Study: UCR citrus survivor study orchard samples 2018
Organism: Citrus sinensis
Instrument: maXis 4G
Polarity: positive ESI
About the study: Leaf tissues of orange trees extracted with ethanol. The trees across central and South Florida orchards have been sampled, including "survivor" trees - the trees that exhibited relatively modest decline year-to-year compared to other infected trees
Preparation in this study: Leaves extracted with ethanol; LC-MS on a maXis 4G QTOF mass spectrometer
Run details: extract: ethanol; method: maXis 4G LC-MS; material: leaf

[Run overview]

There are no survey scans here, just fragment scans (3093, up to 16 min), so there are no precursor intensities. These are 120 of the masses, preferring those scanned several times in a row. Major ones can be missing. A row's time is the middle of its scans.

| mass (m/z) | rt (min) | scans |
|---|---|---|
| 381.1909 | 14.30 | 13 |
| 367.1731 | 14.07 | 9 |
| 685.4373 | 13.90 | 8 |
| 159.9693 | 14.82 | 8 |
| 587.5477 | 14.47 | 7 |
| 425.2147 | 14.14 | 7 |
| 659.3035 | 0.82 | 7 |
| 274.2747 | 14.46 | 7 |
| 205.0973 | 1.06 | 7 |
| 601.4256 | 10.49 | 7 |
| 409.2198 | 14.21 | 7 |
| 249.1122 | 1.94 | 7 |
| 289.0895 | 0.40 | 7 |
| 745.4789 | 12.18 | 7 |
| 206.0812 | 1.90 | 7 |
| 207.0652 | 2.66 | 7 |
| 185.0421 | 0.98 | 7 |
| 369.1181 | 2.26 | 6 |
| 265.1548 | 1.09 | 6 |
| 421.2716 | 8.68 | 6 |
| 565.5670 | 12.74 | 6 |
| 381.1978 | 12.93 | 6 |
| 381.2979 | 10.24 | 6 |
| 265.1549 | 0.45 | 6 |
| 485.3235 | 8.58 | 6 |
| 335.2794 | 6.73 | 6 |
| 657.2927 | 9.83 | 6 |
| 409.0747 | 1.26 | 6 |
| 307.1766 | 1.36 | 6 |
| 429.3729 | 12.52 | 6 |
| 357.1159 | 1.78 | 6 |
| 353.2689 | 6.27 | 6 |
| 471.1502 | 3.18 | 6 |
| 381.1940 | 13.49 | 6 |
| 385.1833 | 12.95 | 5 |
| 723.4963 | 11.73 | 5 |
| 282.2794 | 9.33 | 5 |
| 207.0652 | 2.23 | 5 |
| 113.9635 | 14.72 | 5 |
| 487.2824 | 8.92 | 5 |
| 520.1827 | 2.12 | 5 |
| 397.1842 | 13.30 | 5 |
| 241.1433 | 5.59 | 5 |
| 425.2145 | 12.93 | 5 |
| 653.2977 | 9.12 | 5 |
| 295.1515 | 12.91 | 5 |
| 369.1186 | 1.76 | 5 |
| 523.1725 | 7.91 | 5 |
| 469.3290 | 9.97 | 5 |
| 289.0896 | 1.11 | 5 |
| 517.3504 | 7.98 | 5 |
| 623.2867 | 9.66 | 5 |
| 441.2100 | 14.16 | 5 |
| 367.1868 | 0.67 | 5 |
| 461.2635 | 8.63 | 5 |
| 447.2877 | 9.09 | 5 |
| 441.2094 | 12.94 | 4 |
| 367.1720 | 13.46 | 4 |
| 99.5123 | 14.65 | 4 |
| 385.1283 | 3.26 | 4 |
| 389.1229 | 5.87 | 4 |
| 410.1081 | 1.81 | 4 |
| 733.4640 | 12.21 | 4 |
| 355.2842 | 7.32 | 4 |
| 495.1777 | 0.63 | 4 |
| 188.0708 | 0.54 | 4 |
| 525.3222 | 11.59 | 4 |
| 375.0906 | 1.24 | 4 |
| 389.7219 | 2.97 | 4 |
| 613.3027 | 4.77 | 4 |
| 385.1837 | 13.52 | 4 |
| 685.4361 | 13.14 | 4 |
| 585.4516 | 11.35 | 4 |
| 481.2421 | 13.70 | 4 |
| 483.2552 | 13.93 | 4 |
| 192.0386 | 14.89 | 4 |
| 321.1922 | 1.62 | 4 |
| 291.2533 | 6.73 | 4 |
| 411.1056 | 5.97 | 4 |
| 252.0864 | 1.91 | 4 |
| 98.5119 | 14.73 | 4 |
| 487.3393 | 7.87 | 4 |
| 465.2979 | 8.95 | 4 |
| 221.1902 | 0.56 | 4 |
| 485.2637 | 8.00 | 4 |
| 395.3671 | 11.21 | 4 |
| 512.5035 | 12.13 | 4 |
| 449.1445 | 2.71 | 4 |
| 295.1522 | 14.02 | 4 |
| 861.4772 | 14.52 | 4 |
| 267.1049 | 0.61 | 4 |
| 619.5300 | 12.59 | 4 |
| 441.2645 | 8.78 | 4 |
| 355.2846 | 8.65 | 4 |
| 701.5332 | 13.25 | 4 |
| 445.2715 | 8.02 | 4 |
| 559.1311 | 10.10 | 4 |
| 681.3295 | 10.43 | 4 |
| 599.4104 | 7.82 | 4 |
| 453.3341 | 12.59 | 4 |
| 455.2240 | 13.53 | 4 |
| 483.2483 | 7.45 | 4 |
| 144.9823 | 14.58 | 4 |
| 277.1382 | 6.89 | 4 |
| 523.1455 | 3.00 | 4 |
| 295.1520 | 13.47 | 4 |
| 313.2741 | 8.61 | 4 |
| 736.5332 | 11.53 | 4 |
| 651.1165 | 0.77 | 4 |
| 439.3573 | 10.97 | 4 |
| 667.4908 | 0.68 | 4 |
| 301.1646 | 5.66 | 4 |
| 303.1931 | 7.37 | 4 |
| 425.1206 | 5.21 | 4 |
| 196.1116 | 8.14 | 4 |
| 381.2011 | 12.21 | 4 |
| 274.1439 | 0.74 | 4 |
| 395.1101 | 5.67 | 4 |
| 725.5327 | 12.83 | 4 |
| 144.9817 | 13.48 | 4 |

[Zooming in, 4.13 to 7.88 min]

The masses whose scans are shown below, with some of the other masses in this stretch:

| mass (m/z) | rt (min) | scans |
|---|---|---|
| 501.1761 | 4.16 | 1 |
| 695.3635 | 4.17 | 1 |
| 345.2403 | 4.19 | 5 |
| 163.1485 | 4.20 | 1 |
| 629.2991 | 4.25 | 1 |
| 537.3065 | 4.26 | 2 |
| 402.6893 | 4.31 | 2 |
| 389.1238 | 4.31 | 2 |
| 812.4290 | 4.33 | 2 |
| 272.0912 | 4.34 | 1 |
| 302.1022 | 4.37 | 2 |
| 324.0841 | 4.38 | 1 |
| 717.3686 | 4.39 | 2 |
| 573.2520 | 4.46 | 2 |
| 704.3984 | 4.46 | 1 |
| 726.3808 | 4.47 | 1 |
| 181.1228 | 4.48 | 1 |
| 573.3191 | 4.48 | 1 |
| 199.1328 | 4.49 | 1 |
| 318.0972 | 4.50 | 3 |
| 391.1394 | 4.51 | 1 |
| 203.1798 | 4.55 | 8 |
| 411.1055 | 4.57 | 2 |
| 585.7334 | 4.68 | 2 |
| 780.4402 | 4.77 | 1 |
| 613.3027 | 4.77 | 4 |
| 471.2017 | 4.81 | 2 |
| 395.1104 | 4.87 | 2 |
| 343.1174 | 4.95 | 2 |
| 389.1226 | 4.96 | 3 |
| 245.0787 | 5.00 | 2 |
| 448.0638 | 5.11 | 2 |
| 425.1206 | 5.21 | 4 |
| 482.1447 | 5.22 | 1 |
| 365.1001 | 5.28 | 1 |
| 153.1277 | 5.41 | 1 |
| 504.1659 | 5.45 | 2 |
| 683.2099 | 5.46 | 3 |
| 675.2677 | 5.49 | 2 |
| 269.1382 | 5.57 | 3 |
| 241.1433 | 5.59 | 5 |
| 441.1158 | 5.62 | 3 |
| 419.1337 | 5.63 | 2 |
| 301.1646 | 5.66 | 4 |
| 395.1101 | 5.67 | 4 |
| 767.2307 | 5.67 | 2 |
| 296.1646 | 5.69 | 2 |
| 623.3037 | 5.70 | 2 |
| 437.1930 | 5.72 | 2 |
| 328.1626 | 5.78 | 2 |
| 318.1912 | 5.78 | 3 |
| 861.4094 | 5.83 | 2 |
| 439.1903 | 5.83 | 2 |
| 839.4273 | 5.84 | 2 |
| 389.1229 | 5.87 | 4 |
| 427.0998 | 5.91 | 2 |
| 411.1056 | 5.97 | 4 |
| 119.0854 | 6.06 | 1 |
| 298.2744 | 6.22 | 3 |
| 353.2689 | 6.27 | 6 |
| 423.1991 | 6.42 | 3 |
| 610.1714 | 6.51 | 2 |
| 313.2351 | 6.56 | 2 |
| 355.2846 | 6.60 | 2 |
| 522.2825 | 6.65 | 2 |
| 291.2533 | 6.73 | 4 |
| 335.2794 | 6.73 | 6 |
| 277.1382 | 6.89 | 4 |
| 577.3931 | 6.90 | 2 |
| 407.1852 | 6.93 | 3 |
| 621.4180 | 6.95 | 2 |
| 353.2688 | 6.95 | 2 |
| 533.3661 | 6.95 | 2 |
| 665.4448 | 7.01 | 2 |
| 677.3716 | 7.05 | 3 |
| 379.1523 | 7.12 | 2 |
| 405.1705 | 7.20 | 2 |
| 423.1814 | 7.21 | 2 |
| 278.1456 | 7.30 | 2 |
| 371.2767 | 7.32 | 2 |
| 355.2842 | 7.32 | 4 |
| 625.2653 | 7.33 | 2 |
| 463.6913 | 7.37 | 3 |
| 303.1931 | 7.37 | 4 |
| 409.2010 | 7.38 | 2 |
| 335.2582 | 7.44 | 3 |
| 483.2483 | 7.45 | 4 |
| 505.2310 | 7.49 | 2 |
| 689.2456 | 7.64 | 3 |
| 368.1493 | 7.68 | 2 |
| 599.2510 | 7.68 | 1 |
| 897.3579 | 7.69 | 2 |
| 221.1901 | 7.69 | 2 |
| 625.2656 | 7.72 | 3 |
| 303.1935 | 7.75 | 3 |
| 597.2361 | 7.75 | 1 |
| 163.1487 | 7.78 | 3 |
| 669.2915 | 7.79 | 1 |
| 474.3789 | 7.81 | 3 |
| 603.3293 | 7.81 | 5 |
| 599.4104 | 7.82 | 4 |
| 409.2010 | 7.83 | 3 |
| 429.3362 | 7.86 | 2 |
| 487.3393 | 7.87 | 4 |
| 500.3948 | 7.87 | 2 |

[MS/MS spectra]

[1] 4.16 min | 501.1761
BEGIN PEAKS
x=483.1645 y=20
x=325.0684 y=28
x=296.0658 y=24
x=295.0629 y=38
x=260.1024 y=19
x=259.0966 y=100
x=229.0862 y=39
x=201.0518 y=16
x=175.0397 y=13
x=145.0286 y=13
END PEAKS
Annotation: The ion is C26H29O10+. A better scan would help confirm this.

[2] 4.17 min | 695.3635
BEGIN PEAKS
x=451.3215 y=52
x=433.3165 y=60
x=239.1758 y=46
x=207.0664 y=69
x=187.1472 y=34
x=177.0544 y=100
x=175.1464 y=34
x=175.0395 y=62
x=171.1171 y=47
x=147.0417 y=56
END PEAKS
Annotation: Ion formula probably C36H55O13+. A better scan would help confirm this.

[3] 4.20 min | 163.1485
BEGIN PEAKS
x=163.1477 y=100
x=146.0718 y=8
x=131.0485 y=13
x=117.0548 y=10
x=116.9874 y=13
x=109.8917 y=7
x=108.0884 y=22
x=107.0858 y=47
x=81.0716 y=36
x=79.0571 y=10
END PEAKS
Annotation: The ion is C12H19+. A better scan would help confirm this.

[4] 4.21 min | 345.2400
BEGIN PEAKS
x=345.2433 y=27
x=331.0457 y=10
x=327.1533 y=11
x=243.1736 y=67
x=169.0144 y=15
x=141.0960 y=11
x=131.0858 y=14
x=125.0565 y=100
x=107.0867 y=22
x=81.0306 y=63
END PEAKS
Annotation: Ion formula probably C20H34NaO3+.
Peak assignments:
  81.0306 C3H6NaO+
  125.0565 C5H10NaO2+
  131.0858 C10H11+
  243.1736 C17H23O+
  345.2433 C20H34NaO3+ precursor

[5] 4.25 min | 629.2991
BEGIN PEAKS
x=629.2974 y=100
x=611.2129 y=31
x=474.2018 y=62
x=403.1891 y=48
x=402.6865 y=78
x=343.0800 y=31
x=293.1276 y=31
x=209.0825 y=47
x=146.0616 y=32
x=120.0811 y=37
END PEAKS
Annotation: Ion formula probably C35H41N4O7+. A better scan would help confirm this.
Peak assignments:
  120.0811 C8H10N+
  209.0825 C12H9N4+
  293.1276 C18H17N2O2+
  343.0800 C18H15O7+
  403.1891 C26H27O4+
  474.2018 C27H28N3O5+
  629.2974 C35H41N4O7+ precursor

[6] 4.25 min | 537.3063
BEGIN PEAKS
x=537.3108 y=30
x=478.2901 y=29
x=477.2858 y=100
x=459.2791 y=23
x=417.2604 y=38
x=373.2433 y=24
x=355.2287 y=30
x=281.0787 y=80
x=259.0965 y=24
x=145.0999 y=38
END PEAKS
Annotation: Mass differences fit C2H4O2 to 477.2858.

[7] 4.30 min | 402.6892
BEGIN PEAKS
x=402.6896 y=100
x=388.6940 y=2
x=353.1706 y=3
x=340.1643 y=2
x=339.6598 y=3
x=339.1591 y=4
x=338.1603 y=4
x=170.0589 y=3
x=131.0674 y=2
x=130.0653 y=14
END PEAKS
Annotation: Fragments with one fitting formula: 130.0653 C9H8N+. Often a marker: 130.0653 (indole methylene); isomers are possible.

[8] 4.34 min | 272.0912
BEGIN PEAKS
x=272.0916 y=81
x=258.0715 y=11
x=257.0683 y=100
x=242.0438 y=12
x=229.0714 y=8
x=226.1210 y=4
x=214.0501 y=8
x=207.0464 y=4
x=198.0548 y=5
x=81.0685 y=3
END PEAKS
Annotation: Likely formula C15H13NO4 ([M+H]+, ion C15H14NO4+). A better scan would help confirm this.
Peak assignments:
  198.0548 C12H8NO2+
  214.0501 C12H8NO3+
  242.0438 C13H8NO4+
  257.0683 C14H11NO4+•
  272.0916 C15H14NO4+ precursor

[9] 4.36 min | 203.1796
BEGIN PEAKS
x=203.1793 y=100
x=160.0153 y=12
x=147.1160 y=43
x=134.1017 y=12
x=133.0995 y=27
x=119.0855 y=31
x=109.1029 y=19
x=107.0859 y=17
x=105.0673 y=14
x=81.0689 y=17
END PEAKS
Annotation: The ion is C15H23+.

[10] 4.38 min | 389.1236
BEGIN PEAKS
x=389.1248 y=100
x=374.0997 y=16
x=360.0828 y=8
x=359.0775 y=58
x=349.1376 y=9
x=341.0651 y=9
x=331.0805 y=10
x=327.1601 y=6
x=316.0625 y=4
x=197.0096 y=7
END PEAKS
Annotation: The ion is C20H21O8+.

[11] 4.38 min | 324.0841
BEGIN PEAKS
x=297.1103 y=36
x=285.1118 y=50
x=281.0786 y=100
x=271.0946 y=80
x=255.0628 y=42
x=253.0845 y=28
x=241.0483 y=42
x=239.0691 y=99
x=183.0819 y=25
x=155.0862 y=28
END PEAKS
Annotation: Likely formula C16H15NO5 ([M+Na]+, ion C16H15NNaO5+).
Peak assignments:
  155.0862 C12H11+
  239.0691 C15H11O3+
  255.0628 C13H12NaO4+
  281.0786 C15H14NaO4+

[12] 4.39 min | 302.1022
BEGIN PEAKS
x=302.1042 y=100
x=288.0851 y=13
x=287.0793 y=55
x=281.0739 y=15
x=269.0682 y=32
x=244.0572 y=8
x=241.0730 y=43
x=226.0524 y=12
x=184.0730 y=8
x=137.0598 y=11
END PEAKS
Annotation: Comes out with scan 11, and together they fit one molecule, C16H15NO5, as [M+Na]+ there and [M+H]+ here. From this scan alone: Fragments with one fitting formula: 137.0598 C8H9O2+. Tentative formulas, best first: C16H16NO5+ 0.74. If right, neutral C16H15NO5, [M+H]+.

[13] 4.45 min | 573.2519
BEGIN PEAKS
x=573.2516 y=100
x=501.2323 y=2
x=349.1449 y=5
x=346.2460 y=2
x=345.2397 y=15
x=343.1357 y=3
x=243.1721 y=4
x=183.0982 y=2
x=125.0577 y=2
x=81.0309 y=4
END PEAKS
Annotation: Ion formula probably C25H42NaO13+.
Peak assignments:
  81.0309 C3H6NaO+
  125.0577 C5H10NaO2+
  183.0982 C8H16NaO3+
  243.1721 C15H24NaO+
  343.1357 C14H24NaO8+
  345.2397 C20H34NaO3+
  501.2323 C24H37O11+
  573.2516 C25H42NaO13+ precursor

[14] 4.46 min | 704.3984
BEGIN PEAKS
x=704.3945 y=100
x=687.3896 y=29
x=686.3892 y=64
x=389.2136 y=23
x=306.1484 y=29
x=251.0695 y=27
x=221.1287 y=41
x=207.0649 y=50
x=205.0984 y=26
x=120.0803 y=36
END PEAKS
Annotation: Likely formula C34H53N7O9 ([M+H]+, ion C34H54N7O9+). A better scan would help confirm this.
Peak assignments:
  120.0803 C8H10N+
  207.0649 C11H11O4+
  221.1287 C12H17N2O2+
  251.0695 C16H11O3+
  306.1484 C20H20NO2+
  389.2136 C15H29N6O6+
  686.3892 C34H52N7O8+
  704.3945 C34H54N7O9+ precursor

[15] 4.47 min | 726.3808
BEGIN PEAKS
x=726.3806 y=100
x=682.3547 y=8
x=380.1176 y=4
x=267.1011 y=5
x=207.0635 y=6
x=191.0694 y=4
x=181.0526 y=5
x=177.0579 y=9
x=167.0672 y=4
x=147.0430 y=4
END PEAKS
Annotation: Comes out with scan 14, and together they fit one molecule, C34H53N7O9, as [M+H]+ there and [M+Na]+ here. That would make the ion C34H53N7NaO9+.
Peak assignments:
  147.0430 C9H7O2+
  177.0579 C13H7N+•
  181.0526 C12H7NO+•
  191.0694 C11H11O3+
  267.1011 C17H15O3+
  726.3806 C34H53N7NaO9+ precursor

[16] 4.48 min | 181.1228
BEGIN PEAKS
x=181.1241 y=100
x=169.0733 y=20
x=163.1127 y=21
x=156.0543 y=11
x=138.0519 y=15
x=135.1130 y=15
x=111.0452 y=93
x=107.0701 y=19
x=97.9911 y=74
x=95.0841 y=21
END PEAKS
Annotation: Mass differences fit H2O to 163.1127.

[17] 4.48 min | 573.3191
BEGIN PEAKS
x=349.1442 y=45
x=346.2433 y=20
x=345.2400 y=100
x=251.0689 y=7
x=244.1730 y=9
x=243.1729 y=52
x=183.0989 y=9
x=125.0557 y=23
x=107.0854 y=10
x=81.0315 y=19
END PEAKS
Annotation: Ion formula probably C34H46NaO6+.
Peak assignments:
  81.0315 C3H6NaO+
  107.0854 C8H11+
  183.0989 C8H16NaO3+
  345.2400 C20H34NaO3+
  349.1442 C22H21O4+

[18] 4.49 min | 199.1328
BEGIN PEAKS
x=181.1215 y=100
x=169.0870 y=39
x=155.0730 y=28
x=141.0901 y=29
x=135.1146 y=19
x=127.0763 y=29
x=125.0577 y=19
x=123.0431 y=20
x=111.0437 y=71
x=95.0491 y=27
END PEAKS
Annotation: Likely formula C11H18O3 ([M+H]+, ion C11H19O3+). A better scan would help confirm this.
Peak assignments:
  95.0491 C6H7O+
  111.0437 C6H7O2+
  141.0901 C8H13O2+
  181.1215 C11H17O2+

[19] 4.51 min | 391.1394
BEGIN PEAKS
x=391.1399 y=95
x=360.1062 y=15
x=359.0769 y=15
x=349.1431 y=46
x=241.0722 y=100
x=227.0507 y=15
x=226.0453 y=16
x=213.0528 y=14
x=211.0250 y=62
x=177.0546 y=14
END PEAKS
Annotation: The ion is C20H23O8+. A better scan would help confirm this.

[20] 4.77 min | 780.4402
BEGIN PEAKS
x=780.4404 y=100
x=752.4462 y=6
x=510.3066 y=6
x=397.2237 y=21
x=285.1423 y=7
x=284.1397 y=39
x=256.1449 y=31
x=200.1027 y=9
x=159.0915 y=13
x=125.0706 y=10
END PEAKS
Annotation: Likely formula C39H57N9O8 ([M+H]+, ion C39H58N9O8+). Class: Carboxylic acids and derivatives.
Peak assignments:
  125.0706 C6H9N2O+
  159.0915 C10H11N2+
  200.1027 C8H14N3O3+
  256.1449 C15H18N3O+
  284.1397 C16H18N3O2+
  397.2237 C22H29N4O3+
  752.4462 C38H58N9O7+
  780.4404 C39H58N9O8+ precursor

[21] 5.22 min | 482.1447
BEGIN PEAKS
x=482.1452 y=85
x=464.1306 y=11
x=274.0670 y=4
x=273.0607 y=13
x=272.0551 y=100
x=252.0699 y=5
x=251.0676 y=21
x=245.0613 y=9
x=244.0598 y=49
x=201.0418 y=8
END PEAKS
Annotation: Likely formula C25H23NO9 ([M+H]+, ion C25H24NO9+).
Peak assignments:
  244.0598 C13H10NO4+
  272.0551 C14H10NO5+
  482.1452 C25H24NO9+ precursor

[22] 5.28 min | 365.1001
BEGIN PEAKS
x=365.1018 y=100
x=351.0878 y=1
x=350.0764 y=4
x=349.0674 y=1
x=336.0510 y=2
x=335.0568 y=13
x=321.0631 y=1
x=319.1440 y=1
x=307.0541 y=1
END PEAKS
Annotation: Level 2: zapotin | C19H18O6 | [M+Na]+ | COc1cccc(OC)c1-c1cc(=O)c2c(OC)c(OC)ccc2o1. Belongs to Phenylpropanoids and polyketides > Flavonoids.
Peak assignments:
  349.0674 C18H14NaO6+
  350.0764 C18H15NaO6+•
  365.1018 C19H18NaO6+ precursor

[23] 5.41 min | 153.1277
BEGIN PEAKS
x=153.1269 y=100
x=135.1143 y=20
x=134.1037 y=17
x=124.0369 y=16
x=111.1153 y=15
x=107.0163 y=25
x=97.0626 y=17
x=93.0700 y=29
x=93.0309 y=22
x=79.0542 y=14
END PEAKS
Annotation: Likely formula C10H16O ([M+H]+, ion C10H17O+).

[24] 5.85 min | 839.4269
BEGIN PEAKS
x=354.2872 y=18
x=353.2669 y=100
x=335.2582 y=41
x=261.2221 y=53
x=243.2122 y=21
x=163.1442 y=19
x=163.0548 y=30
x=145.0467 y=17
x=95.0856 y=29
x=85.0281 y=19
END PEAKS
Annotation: Ion formula probably C39H67O19+. Another ion of the same compound would help confirm this.

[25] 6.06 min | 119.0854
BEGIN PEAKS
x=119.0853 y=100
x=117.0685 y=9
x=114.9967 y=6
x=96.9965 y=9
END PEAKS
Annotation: Ion formula probably C9H11+.

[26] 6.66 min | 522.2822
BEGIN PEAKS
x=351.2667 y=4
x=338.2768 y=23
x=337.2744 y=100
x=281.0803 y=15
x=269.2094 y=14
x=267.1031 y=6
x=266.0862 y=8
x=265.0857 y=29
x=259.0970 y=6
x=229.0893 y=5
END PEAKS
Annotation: The ion is C24H45NO9P+. Class: Glycerophospholipids.
Peak assignments:
  259.0970 C15H15O4+
  265.0857 C17H13O3+
  281.0803 C17H13O4+
  337.2744 C21H37O3+
  351.2667 C18H40O4P+

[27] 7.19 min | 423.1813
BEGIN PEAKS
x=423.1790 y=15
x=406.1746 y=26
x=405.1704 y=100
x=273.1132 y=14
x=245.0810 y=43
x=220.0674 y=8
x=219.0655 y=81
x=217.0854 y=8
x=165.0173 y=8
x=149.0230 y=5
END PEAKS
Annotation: Likely formula C25H26O6 ([M+H]+, ion C25H27O6+).
Chance of each structure for C25H26O6 [M+H]+:
  C=C(C)C(O)Cc1cc(C2CC(=O)c3c(O)cc4c(c3O2)C=CC(C)(C)O4)ccc1O (in silico), p=15%
  none of these, p=85%
Peak assignments:
  149.0230 C8H5O3+
  165.0173 C8H5O4+
  217.0854 C13H13O3+
  219.0655 C12H11O4+
  245.0810 C14H13O4+
  405.1704 C25H25O5+
  423.1790 C25H27O6+ precursor

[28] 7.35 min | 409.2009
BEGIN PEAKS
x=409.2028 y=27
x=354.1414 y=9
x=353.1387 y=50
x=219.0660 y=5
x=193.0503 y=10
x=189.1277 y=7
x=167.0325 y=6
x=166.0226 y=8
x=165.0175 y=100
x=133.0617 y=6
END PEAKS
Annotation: Likely formula C25H28O5 ([M+H]+, ion C25H29O5+). Class: Flavonoids.
Chance of each structure for C25H28O5 [M+H]+:
  CC(C)=CCc1cc(C2COc3cc(O)c(CC=C(C)C)c(O)c3C2=O)ccc1O, p=15%
  Euchrenone a16, CC(C)=CCc1c(O)cc(O)c2c1OC(c1ccc3c(c1)CCC(C)(C)O3)CC2=O, p=7%
  Euchrestaflavanone A, CC(C)=CCc1cc(C2CC(=O)c3c(O)cc(O)c(CC=C(C)C)c3O2)ccc1O, p=7%
  none of these, p=71%
Peak assignments:
  165.0175 C8H5O4+
  189.1277 C13H17O+
  193.0503 C10H9O4+
  353.1387 C21H21O5+
  409.2028 C25H29O5+ precursor

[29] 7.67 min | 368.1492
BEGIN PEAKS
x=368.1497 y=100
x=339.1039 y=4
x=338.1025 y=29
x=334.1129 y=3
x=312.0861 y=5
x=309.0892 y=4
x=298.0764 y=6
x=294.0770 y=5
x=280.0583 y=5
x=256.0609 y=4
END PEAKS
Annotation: Likely formula C21H21NO5 ([M+H]+, ion C21H22NO5+).

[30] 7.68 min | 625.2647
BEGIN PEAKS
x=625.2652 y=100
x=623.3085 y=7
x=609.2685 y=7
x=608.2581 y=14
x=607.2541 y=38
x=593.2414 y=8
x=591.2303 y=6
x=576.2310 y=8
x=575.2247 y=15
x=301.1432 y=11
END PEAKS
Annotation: Ion formula probably C35H37N4O7+.

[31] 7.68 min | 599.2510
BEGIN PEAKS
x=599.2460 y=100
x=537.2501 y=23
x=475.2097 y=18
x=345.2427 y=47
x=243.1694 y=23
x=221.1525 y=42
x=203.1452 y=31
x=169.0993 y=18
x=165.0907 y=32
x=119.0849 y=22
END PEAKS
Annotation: Fragments with one fitting formula: 119.0849 C9H11+.

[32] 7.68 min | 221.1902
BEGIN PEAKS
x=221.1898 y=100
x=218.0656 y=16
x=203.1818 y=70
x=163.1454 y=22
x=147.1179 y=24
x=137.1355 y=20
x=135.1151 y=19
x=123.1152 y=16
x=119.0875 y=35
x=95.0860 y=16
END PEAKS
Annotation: The ion is C15H25O+.

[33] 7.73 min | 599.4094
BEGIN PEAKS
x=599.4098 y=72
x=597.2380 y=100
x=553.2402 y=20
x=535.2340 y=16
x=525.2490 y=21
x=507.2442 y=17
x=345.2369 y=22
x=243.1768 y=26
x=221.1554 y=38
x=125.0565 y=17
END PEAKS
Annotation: Ion formula probably C40H55O4+. A better scan would help confirm this. Much of the strong signal is not assigned to this ion.

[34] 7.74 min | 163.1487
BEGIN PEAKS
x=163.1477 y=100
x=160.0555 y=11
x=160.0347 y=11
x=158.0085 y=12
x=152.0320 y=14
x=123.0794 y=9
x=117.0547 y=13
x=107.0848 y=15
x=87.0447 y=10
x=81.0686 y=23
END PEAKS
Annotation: Ion formula probably C12H19+. A better scan would help confirm this.

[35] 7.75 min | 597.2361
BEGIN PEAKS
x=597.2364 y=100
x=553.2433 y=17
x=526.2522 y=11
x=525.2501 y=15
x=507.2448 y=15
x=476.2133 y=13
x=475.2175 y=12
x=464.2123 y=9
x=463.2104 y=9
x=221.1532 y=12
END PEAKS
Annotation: Unassigned.

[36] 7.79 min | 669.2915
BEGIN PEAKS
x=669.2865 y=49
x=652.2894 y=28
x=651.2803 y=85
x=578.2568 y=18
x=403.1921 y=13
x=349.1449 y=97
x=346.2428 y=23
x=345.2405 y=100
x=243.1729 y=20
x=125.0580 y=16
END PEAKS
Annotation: Ion formula probably C37H41N4O8+. A better scan would help confirm this.
Peak assignments:
  125.0580 C5H7N3O+•
  243.1729 C15H21N3+•
  345.2405 C20H31N3O2+•
  349.1449 C23H17N4+
  403.1921 C27H23N4+
  651.2803 C37H39N4O7+
  652.2894 C37H40N4O7+•
  669.2865 C37H41N4O8+ precursor

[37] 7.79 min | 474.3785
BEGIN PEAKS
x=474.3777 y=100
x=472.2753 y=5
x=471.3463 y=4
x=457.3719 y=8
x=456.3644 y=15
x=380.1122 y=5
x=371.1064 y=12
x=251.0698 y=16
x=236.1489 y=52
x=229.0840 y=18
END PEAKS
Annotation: Ion formula probably C26H52NO6+.

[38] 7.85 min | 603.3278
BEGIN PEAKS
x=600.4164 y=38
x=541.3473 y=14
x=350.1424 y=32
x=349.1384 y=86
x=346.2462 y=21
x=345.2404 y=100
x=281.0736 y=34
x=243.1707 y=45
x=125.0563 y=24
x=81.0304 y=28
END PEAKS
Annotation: No confident match or formula.

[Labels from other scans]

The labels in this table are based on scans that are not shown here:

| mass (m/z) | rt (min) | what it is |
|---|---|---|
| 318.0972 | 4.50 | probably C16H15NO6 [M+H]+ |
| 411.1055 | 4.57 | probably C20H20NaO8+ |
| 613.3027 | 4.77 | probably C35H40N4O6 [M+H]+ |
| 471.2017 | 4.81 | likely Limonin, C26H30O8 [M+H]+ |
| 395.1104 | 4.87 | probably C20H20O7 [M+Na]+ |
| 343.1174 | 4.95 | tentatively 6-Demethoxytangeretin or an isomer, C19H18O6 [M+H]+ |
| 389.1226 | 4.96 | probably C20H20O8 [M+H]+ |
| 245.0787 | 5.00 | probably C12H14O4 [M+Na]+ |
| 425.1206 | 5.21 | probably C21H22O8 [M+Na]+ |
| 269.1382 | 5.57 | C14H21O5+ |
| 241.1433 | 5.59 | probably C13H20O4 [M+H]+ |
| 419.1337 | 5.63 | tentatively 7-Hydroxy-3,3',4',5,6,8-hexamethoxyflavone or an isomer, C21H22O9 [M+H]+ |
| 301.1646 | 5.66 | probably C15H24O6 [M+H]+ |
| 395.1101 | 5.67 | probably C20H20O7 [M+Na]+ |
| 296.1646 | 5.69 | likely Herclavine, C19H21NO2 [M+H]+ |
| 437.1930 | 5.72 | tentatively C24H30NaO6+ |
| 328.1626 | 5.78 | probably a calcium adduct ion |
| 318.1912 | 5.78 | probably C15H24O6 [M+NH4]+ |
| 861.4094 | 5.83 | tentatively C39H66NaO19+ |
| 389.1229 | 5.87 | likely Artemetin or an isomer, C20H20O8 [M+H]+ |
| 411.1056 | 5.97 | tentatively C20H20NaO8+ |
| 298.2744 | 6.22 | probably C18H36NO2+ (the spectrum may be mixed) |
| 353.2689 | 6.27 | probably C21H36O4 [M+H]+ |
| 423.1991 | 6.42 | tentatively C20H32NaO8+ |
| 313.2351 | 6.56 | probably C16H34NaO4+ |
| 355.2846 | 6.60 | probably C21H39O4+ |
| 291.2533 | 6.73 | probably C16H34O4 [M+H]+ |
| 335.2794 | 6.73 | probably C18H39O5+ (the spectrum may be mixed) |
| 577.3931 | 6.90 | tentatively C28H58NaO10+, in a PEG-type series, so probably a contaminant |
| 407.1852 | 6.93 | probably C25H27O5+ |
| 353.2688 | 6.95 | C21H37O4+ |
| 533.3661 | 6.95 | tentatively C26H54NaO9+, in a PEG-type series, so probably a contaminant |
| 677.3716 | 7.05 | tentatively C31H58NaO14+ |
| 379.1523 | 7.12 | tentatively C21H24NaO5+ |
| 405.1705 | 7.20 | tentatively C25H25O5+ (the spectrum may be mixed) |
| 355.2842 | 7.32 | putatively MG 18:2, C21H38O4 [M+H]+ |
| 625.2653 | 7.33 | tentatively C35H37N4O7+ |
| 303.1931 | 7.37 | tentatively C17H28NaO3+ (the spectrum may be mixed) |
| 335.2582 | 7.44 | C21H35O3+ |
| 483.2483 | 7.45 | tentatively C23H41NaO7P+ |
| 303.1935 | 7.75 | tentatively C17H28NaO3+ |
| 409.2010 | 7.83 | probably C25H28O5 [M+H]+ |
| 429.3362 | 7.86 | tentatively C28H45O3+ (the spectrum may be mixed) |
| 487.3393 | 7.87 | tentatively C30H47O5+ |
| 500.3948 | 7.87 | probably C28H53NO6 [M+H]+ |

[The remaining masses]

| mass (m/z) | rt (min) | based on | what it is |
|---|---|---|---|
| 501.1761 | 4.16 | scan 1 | probably C26H29O10+ |
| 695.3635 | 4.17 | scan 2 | tentatively C36H55O13+ |
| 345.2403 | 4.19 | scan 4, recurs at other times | tentatively C20H34NaO3+ (perhaps background, or a peak's tail) |
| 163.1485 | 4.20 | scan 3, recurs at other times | probably C12H19+ (perhaps background, or a peak's tail) |
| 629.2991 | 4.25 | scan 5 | tentatively C35H41N4O7+ |
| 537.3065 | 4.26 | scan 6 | not assigned |
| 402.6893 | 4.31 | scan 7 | not assigned |
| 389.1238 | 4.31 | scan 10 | probably C20H21O8+ |
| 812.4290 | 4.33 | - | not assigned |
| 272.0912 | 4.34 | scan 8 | probably C15H13NO4 [M+H]+ |
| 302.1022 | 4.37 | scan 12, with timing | probably [M+H]+ of the molecule that gives 324.0841 (C16H15NO5) |
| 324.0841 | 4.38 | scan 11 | probably C16H15NO5 [M+Na]+ |
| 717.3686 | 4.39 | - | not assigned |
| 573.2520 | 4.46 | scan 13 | tentatively C25H42NaO13+ |
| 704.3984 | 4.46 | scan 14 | probably C34H53N7O9 [M+H]+ |
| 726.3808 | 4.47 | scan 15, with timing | probably [M+Na]+ of the molecule that gives 704.3984 (C34H53N7O9) |
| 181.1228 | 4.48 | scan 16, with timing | probably [M+H-H2O]+ of the molecule that gives 199.1328 (C11H18O3) |
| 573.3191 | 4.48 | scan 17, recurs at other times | tentatively C34H46NaO6+ (perhaps background, or a peak's tail) |
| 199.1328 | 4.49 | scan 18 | probably C11H18O3 [M+H]+ |
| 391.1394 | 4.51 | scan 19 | probably C20H23O8+ |
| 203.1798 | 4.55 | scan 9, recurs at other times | probably C15H23+ (perhaps background, or a peak's tail) |
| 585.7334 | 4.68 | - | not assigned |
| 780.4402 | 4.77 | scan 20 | probably C39H57N9O8 [M+H]+ |
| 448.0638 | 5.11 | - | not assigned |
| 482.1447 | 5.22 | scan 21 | probably C25H23NO9 [M+H]+ |
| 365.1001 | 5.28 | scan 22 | putatively zapotin, C19H18O6 [M+Na]+ |
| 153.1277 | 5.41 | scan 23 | probably C10H16O [M+H]+ |
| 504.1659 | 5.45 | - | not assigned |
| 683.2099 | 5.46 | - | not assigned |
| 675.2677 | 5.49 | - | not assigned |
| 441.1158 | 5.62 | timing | probably [M+Na]+ of the molecule that gives 419.1337 (tentatively 7-Hydroxy-3,3',4',5,6,8-hexamethoxyflavone or an isomer) |
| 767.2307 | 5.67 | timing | probably [2M+Na]+ of the molecule that gives 395.1101 (C20H20O7) |
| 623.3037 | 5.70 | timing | probably [2M+Na]+ of the molecule that gives 301.1646 (C15H24O6) |
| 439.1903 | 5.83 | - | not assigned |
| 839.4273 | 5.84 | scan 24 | tentatively C39H67O19+ |
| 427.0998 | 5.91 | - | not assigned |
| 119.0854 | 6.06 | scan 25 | tentatively C9H11+ |
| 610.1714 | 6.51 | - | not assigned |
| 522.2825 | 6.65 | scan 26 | C24H45NO9P+ |
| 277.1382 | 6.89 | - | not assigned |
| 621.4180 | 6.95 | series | probably an ethoxylated polymer, one of a series with steps of C2H4O |
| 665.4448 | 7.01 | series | probably an ethoxylated polymer, one of a series with steps of C2H4O |
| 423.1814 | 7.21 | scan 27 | probably C25H26O6 [M+H]+ |
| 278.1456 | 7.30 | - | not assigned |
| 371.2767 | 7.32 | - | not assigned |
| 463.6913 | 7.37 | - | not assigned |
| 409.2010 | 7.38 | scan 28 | probably C25H28O5 [M+H]+ |
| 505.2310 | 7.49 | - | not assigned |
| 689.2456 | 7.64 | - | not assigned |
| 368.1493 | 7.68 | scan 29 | probably C21H21NO5 [M+H]+ |
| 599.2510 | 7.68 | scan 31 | not assigned |
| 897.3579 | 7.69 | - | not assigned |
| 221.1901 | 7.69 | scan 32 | probably C15H25O+ |
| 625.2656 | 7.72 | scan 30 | tentatively C35H37N4O7+ |
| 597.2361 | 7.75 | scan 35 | not assigned |
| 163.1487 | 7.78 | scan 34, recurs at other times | tentatively C12H19+ (perhaps background, or a peak's tail) |
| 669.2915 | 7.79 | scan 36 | tentatively C37H41N4O8+ |
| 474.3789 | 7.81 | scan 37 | tentatively C26H52NO6+ |
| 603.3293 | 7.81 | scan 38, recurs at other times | not assigned (perhaps background, or a peak's tail) |
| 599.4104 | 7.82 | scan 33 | tentatively C40H55O4+ (the spectrum may be mixed) |

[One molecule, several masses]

- At 4.38 min, 2 masses probably come from one molecule, C16H15NO5: 324.0841 [M+Na]+ and 302.1022 [M+H]+.
- At 4.46 min, 2 masses probably come from one molecule, C34H53N7O9: 704.3984 [M+H]+ and 726.3808 [M+Na]+.
- At 4.49 min, 2 masses probably come from one molecule, C11H18O3: 199.1328 [M+H]+ and 181.1228 [M+H-H2O]+.
- At 5.63 min, 2 masses probably come from one molecule, tentatively 7-Hydroxy-3,3',4',5,6,8-hexamethoxyflavone or an isomer (C21H22O9): 419.1337 [M+H]+ and 441.1158 [M+Na]+.
- At 5.66 min, 2 masses probably come from one molecule, C15H24O6: 301.1646 [M+H]+ and 623.3037 [2M+Na]+.
- At 5.67 min, 2 masses probably come from one molecule, C20H20O7: 395.1101 [M+Na]+ and 767.2307 [2M+Na]+.